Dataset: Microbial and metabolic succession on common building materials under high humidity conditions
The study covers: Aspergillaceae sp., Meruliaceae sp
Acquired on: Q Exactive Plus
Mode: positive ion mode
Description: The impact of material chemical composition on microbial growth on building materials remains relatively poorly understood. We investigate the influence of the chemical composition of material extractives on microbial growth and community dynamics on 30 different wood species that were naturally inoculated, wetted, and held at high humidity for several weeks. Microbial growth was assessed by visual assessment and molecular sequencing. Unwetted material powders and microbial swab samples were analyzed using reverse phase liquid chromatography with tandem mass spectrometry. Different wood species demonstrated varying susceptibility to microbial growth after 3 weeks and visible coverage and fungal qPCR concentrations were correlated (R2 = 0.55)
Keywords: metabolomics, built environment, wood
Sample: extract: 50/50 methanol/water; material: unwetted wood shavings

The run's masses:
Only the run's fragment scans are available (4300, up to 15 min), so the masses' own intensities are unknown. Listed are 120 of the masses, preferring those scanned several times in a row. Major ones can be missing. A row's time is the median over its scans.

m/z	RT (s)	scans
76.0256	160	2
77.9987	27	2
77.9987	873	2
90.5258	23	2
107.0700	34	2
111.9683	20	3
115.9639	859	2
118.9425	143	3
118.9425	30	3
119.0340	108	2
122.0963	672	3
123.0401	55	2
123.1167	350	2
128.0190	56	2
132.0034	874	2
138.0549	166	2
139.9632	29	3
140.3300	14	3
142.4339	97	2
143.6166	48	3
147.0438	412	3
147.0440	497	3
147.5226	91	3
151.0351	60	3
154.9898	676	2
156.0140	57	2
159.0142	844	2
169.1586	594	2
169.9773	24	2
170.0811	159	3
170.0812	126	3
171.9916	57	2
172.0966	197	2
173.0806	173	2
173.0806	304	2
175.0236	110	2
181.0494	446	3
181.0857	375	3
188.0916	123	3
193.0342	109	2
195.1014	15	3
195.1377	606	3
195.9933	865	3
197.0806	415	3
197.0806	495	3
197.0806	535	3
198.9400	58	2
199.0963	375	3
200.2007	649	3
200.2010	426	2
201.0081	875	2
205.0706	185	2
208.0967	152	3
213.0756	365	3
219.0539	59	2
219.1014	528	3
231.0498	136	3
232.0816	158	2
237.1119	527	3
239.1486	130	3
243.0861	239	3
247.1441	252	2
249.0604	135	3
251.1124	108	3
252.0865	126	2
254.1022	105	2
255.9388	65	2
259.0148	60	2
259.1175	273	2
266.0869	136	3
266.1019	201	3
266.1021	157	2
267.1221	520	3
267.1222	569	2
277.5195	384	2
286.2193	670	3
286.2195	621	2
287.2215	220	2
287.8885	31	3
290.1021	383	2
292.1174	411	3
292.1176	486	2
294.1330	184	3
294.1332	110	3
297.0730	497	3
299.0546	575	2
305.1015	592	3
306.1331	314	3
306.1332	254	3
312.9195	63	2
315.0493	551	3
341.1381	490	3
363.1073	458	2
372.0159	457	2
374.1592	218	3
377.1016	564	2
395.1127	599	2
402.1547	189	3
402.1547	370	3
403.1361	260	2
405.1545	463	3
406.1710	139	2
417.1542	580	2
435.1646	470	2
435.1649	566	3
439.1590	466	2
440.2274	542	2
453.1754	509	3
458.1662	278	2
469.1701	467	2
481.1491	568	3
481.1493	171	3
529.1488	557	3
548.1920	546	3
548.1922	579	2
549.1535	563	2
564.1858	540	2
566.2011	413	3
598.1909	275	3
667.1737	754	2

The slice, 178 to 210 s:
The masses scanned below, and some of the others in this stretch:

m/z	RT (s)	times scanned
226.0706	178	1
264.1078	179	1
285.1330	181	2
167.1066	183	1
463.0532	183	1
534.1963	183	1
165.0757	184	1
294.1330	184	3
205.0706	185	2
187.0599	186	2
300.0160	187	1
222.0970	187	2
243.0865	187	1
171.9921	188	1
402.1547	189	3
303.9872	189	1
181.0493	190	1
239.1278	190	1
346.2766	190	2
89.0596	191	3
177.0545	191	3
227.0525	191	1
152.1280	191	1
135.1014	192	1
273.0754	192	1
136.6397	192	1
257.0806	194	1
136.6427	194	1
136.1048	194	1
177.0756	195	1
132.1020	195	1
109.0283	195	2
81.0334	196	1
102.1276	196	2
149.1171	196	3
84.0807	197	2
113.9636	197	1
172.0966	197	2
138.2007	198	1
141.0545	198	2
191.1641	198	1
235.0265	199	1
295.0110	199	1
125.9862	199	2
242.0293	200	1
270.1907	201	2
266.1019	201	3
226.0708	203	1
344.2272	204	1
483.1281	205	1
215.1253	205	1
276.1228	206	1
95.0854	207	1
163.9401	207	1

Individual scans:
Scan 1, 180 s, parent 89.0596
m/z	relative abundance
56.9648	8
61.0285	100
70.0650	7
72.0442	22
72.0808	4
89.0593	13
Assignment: Composition C4H9O2+; not identified further. May be an in-source fragment. Confidence 0.98.
Peak assignments: 89.0593: precursor; 61.0285: C2H5O2+

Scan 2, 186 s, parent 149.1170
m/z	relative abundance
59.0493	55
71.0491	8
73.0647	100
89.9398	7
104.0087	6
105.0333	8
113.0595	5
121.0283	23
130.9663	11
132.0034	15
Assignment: Ion C7H17O3+, likely [M+H]+ of C7H16O3; structure open. Confidence 0.97. Likely class: Organooxygen compounds.
Peak assignments: 73.0647: C4H9O+; 71.0491: C4H7O+; 59.0493: C3H7O+

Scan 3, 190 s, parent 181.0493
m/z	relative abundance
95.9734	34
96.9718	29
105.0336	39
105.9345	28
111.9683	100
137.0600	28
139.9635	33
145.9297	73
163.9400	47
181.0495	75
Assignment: Composition C9H9O4+; not identified further. This ion alone may not settle the call. Some main peaks are unassigned, so the spectrum may be mixed.

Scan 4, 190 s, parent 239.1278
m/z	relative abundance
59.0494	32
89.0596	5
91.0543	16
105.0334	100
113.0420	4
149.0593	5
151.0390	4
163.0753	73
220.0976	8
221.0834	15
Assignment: Ion C13H19O4+, likely [M+H]+ of C13H18O4; structure open. Confidence 0.96.
Peak assignments: 163.0753: C10H11O2+; 151.0390: C8H7O3+; 149.0593: C9H9O2+; 105.0334: C7H5O+; 91.0543: C7H7+; 89.0596: C4H9O2+; 59.0494: C3H7O+
Chance of each structure for C13H18O4 [M+H]+: 2-[2-(2-methoxyethoxy)ethoxy]-1-phenylethanone, COCCOCCOCC(=O)c1ccccc1 14%; 1-(2-hydroxypropoxy)propan-2-yl benzoate, CC(O)COCC(C)OC(=O)c1ccccc1 9%; not listed 77%

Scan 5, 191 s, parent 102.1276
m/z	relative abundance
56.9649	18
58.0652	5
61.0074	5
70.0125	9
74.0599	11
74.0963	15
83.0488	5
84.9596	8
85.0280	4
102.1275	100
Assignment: Composition C6H16N+; not identified further.

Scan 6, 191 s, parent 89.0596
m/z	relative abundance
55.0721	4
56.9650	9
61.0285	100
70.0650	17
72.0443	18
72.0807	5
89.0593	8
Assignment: Losses from the precursor: C2H4 to 61.0285. Low-mass fragments fit 61.0285 C2H5O2+.

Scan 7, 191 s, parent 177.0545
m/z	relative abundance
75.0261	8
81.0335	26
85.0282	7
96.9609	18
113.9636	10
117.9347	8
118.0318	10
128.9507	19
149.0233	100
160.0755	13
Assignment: Likely Monoethyl phthalate, CCOC(=O)c1ccccc1C(=O)O or a close isomer (C10H10O4, [M+H-H2O]+). Confidence 0.76.
Peak assignments: 149.0233: C8H5O3+; 85.0282: C4H5O2+; 81.0335: C5H5O+
Chance of each structure for C10H10O4 [M+H-H2O]+: Monoethyl phthalate, CCOC(=O)c1ccccc1C(=O)O 25%; not listed 75%

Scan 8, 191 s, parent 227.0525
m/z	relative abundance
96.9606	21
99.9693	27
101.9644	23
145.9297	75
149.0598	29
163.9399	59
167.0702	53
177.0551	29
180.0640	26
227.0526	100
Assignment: Composition C8H12NaO6+; not identified further. This ion alone may not settle the call. Some main peaks are unassigned, so the spectrum may be mixed.

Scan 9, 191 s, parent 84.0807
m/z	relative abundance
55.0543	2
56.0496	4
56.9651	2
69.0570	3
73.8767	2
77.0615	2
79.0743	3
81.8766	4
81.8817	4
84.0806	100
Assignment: Ion C5H10N+, likely [M+H]+ of C5H9N; structure open.

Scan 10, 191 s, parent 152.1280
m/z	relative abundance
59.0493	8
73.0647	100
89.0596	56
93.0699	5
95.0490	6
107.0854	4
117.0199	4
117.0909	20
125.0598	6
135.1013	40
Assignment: [M+NH4]+ of C6H14O3; best candidate, uncertain: 2-(2-Ethoxyethoxy)ethanol, CCOCCOCCO. Confidence 0.54. Likely class: Organooxygen compounds.
Peak assignments: 135.1013: C6H15O3+; 117.0909: C6H13O2+; 89.0596: C4H9O2+; 73.0647: C4H9O+; 59.0493: C3H7O+
Chance of each structure for C6H14O3 [M+NH4]+: 2-(2-Ethoxyethoxy)ethanol, CCOCCOCCO 54%; not listed 46%

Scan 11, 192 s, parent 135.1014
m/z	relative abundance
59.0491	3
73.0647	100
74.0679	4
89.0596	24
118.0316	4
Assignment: Composition C6H15O3+; not identified further. Confidence 1.00. Likely class: Organooxygen compounds.
Peak assignments: 89.0596: C4H9O2+; 73.0647: C4H9O+

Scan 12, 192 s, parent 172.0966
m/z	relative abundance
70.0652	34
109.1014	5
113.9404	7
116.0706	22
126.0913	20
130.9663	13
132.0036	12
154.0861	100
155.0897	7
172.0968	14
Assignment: Ion C8H14NO3+, likely [M+H]+ of C8H13NO3; structure open. Confidence 0.89.
Peak assignments: 172.0968: precursor; 154.0861: C8H12NO2+; 126.0913: C7H12NO+; 116.0706: C5H10NO2+; 70.0652: C4H8N+

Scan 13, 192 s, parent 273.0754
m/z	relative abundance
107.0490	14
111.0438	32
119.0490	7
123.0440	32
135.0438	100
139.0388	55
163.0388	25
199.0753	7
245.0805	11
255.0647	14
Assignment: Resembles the [M+H]+ spectrum of Dihydrodaidzein (O=C1c2ccc(O)cc2OCC1c1ccc(O)cc1, m/z 257.0808); the precursor differs by +O. So [M+H]+ of C15H12O5. Reads as an extra oxygen (hydroxylated or oxidized form). The scaffold is a hypothesis.
Peak assignments: 255.0647: C15H11O4+; 245.0805: C14H13O4+; 199.0753: C13H11O2+; 163.0388: C9H7O3+; 139.0388: C7H7O3+; 135.0438: C8H7O2+; 123.0440: C7H7O2+; 119.0490: C8H7O+; 111.0438: C6H7O2+; 107.0490: C7H7O+

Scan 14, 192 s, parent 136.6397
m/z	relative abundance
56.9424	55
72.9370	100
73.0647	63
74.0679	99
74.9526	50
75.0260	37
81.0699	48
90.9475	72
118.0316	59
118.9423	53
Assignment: No annotation.

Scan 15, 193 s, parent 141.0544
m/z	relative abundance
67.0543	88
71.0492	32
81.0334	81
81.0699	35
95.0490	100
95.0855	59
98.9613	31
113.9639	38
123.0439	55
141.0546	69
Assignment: Ion C7H9O3+, likely [M+H]+ of C7H8O3; structure open. Confidence 0.83.
Peak assignments: 141.0546: precursor; 123.0439: C7H7O2+; 95.0490: C6H7O+; 81.0334: C5H5O+; 71.0492: C4H7O+; 67.0543: C5H7+

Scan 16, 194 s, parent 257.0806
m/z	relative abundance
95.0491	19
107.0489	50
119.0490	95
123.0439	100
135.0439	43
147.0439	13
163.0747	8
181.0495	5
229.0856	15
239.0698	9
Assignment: Ion C15H13O4+, likely [M+H]+ of C15H12O4; structure open. Confidence 0.99.
Peak assignments: 239.0698: C15H11O3+; 229.0856: C14H13O3+; 181.0495: C9H9O4+; 147.0439: C9H7O2+; 135.0439: C8H7O2+; 123.0439: C7H7O2+; 119.0490: C8H7O+; 107.0489: C7H7O+; 95.0491: C6H7O+

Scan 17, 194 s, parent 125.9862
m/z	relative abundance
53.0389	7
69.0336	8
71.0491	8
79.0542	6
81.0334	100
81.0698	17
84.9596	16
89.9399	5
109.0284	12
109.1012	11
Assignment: Not annotated.

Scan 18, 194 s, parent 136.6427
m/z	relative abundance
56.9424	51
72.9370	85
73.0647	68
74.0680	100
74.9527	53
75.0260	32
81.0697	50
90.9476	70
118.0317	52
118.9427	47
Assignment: Not annotated.

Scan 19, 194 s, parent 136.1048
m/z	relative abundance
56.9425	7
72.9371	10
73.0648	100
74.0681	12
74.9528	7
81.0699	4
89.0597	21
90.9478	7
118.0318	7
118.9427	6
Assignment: [M+H]+ of C6H14O3, probably 2-(2-Ethoxyethoxy)ethanol, CCOCCOCCO. Confidence 0.76. Likely class: Organooxygen compounds. The selected precursor is its M+1 isotope peak.

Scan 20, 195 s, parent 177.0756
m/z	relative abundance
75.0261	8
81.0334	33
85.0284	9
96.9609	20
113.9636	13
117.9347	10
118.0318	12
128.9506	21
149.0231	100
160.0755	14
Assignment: Tentative composition C7H13O5+. Some main peaks are unassigned, so the spectrum may be mixed.

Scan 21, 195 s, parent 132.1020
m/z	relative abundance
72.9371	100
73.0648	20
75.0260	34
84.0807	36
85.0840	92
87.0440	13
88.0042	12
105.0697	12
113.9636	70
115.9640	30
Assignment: Tentative composition C6H14NO2+. This scan alone may not settle the call. Some main peaks are unassigned, so the spectrum may be mixed.

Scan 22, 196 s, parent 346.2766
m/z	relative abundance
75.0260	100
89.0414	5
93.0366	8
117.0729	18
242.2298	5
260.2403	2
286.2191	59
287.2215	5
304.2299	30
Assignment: Losses from the precursor: C3H6 to 304.2299. Candidate ion formulas, none certain: C19H40NO2S+ 0.40.

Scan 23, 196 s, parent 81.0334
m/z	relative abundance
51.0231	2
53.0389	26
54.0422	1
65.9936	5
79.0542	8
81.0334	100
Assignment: Tentative composition C5H5O+. Confidence 0.83.
Peak assignments: 81.0334: precursor; 53.0389: C4H5+; 51.0231: C4H3+

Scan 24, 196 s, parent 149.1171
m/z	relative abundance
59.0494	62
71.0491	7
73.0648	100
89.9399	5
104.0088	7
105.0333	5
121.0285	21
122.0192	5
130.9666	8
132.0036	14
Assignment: Ion C7H17O3+, likely [M+H]+ of C7H16O3; structure open. Confidence 0.97. Likely class: Organooxygen compounds.
Peak assignments: 73.0648: C4H9O+; 71.0491: C4H7O+; 59.0494: C3H7O+

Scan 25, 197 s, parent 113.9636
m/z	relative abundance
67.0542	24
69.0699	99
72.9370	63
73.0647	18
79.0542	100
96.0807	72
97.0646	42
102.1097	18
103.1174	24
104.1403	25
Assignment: Not annotated.

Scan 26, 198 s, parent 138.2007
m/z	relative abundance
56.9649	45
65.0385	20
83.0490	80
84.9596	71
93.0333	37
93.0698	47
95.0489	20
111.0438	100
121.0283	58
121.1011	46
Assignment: Not annotated.

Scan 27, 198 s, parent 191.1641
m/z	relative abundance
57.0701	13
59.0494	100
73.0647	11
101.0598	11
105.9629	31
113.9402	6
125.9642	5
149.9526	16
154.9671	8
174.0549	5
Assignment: Ion C10H23O3+, likely [M+H]+ of C10H22O3; structure open. Confidence 0.82. Likely class: Organooxygen compounds.
Peak assignments: 101.0598: C5H9O2+; 73.0647: C4H9O+; 59.0494: C3H7O+; 57.0701: C4H9+
Chance of each structure for C10H22O3 [M+H]+: 1-(1-butoxypropan-2-yloxy)propan-2-ol, CCCCOCC(C)OCC(C)O 18%; 2-(2-butoxypropoxy)propan-1-ol, CCCCOC(C)COC(C)CO 5%; not listed 77%

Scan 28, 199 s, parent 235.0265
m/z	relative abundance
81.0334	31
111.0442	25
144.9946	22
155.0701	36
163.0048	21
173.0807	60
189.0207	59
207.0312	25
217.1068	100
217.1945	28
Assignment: Losses from the precursor: CO to 207.0312, CH2O2 to 189.0207, SO3 to 155.0701. Low-mass fragments fit 155.0701 C8H11O3+, 111.0442 C6H7O2+, 81.0334 C5H5O+.

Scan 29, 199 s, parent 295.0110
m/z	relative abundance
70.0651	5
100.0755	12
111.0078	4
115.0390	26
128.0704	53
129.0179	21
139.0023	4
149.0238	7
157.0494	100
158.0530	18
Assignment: Low-mass fragments fit 157.0494 C7H9O4+, 129.0179 C5H5O4+, 115.0390 C5H7O3+, 70.0651 C4H8N+.

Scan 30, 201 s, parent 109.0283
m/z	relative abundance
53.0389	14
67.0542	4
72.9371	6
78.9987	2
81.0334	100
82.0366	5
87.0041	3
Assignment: Composition C6H5O2+; not identified further. Confidence 1.00.
Peak assignments: 81.0334: C5H5O+; 53.0389: C4H5+
Chance of each structure: 1,4-benzoquinone, O=C1C=CC(=O)C=C1 as [M+H]+ 27%; 5-Hydroxymethyl-2-furancarboxaldehyde, O=Cc1ccc(CO)o1 as [M+H-H2O]+ 10%; 1,2-Benzoquinone, O=C1C=CC=CC1=O as [M+H]+ 6%; not listed 57%

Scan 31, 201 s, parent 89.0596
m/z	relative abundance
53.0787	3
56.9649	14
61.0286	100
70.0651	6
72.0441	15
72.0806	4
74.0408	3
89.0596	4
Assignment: Composition C4H9O2+; not identified further. May be an in-source fragment. Confidence 0.98.
Peak assignments: 89.0596: precursor; 61.0286: C2H5O2+

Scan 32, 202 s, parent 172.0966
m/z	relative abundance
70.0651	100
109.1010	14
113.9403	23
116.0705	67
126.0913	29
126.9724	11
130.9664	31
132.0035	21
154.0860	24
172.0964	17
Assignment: Ion C8H14NO3+, likely [M+H]+ of C8H13NO3; structure open. Confidence 0.82.
Peak assignments: 172.0964: precursor; 154.0860: C8H12NO2+; 126.0913: C7H12NO+; 116.0705: C5H10NO2+; 70.0651: C4H8N+

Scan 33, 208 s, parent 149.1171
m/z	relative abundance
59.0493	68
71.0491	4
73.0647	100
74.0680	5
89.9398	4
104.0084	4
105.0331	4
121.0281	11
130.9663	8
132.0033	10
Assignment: Ion C7H17O3+, likely [M+H]+ of C7H16O3; structure open. Confidence 0.96. Likely class: Organooxygen compounds.
Peak assignments: 73.0647: C4H9O+; 59.0493: C3H7O+

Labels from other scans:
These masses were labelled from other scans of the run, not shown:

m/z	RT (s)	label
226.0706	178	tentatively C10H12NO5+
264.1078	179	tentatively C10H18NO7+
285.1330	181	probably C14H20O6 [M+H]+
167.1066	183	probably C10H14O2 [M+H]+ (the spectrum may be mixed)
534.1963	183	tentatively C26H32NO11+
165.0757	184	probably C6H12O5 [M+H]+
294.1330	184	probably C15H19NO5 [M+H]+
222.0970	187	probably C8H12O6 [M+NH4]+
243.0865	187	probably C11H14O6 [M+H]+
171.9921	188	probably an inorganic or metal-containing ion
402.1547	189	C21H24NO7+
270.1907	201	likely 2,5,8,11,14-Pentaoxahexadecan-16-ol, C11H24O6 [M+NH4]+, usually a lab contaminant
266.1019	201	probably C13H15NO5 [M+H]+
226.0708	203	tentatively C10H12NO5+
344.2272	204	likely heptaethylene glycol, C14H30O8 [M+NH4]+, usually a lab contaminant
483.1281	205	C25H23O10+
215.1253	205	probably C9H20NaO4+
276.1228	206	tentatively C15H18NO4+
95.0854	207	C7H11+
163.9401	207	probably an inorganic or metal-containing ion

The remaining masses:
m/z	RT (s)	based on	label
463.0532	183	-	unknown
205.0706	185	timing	probably [M+H]+ of the molecule that gives 222.0970 (C8H12O6)
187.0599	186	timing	probably [M+H-H2O]+ of the molecule that gives 222.0970 (C8H12O6)
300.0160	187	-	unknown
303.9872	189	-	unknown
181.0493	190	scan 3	probably C9H9O4+ (the spectrum may be mixed)
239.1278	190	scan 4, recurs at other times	probably C13H18O4 [M+H]+ (perhaps background, or a peak's tail)
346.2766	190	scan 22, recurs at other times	unknown (perhaps background, or a peak's tail)
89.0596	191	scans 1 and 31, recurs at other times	C4H9O2+ (perhaps background, or a peak's tail)
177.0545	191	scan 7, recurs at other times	likely Monoethyl phthalate or an isomer, C10H10O4 [M+H-H2O]+, usually a lab contaminant (perhaps background, or a peak's tail)
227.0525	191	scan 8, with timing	probably [M+Na]+ of the molecule that gives 222.0970 (C8H12O6)
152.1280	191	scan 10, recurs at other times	tentatively 2-(2-Ethoxyethoxy)ethanol, C6H14O3 [M+NH4]+, usually a lab contaminant (perhaps background, or a peak's tail)
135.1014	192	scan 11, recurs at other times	C6H15O3+ (perhaps background, or a peak's tail)
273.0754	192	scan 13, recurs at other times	probably C15H12O5 [M+H]+ (perhaps background, or a peak's tail)
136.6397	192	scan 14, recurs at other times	unknown (perhaps background, or a peak's tail)
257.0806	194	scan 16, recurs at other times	probably C15H12O4 [M+H]+ (perhaps background, or a peak's tail)
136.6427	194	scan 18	unknown
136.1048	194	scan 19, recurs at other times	perhaps an isotope peak of C6H15O3+ (perhaps background, or a peak's tail)
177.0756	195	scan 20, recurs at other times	tentatively C7H13O5+ (the spectrum may be mixed) (perhaps background, or a peak's tail)
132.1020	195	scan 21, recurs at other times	tentatively C6H14NO2+ (the spectrum may be mixed) (perhaps background, or a peak's tail)
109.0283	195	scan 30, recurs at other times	C6H5O2+ (perhaps background, or a peak's tail)
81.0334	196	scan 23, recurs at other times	tentatively C5H5O+ (perhaps background, or a peak's tail)
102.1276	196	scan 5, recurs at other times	probably C6H16N+ (perhaps background, or a peak's tail)
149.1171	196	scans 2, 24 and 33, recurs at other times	probably C7H16O3 [M+H]+ (perhaps background, or a peak's tail)
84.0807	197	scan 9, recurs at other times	probably C5H9N [M+H]+ (perhaps background, or a peak's tail)
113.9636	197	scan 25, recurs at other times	unknown (perhaps background, or a peak's tail)
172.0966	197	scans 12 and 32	probably C8H13NO3 [M+H]+
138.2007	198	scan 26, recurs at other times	unknown (perhaps background, or a peak's tail)
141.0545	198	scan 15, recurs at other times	probably C7H8O3 [M+H]+ (perhaps background, or a peak's tail)
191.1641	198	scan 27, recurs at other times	probably C10H22O3 [M+H]+ (perhaps background, or a peak's tail)
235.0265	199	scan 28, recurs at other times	unknown (perhaps background, or a peak's tail)
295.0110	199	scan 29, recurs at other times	unknown (perhaps background, or a peak's tail)
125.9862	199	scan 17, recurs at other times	unknown (perhaps background, or a peak's tail)
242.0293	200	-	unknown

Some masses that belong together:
- At 187 s, 4 masses probably come from one molecule, C8H12O6: 222.0970 [M+NH4]+, 205.0706 [M+H]+, 227.0525 [M+Na]+ and 187.0599 [M+H-H2O]+.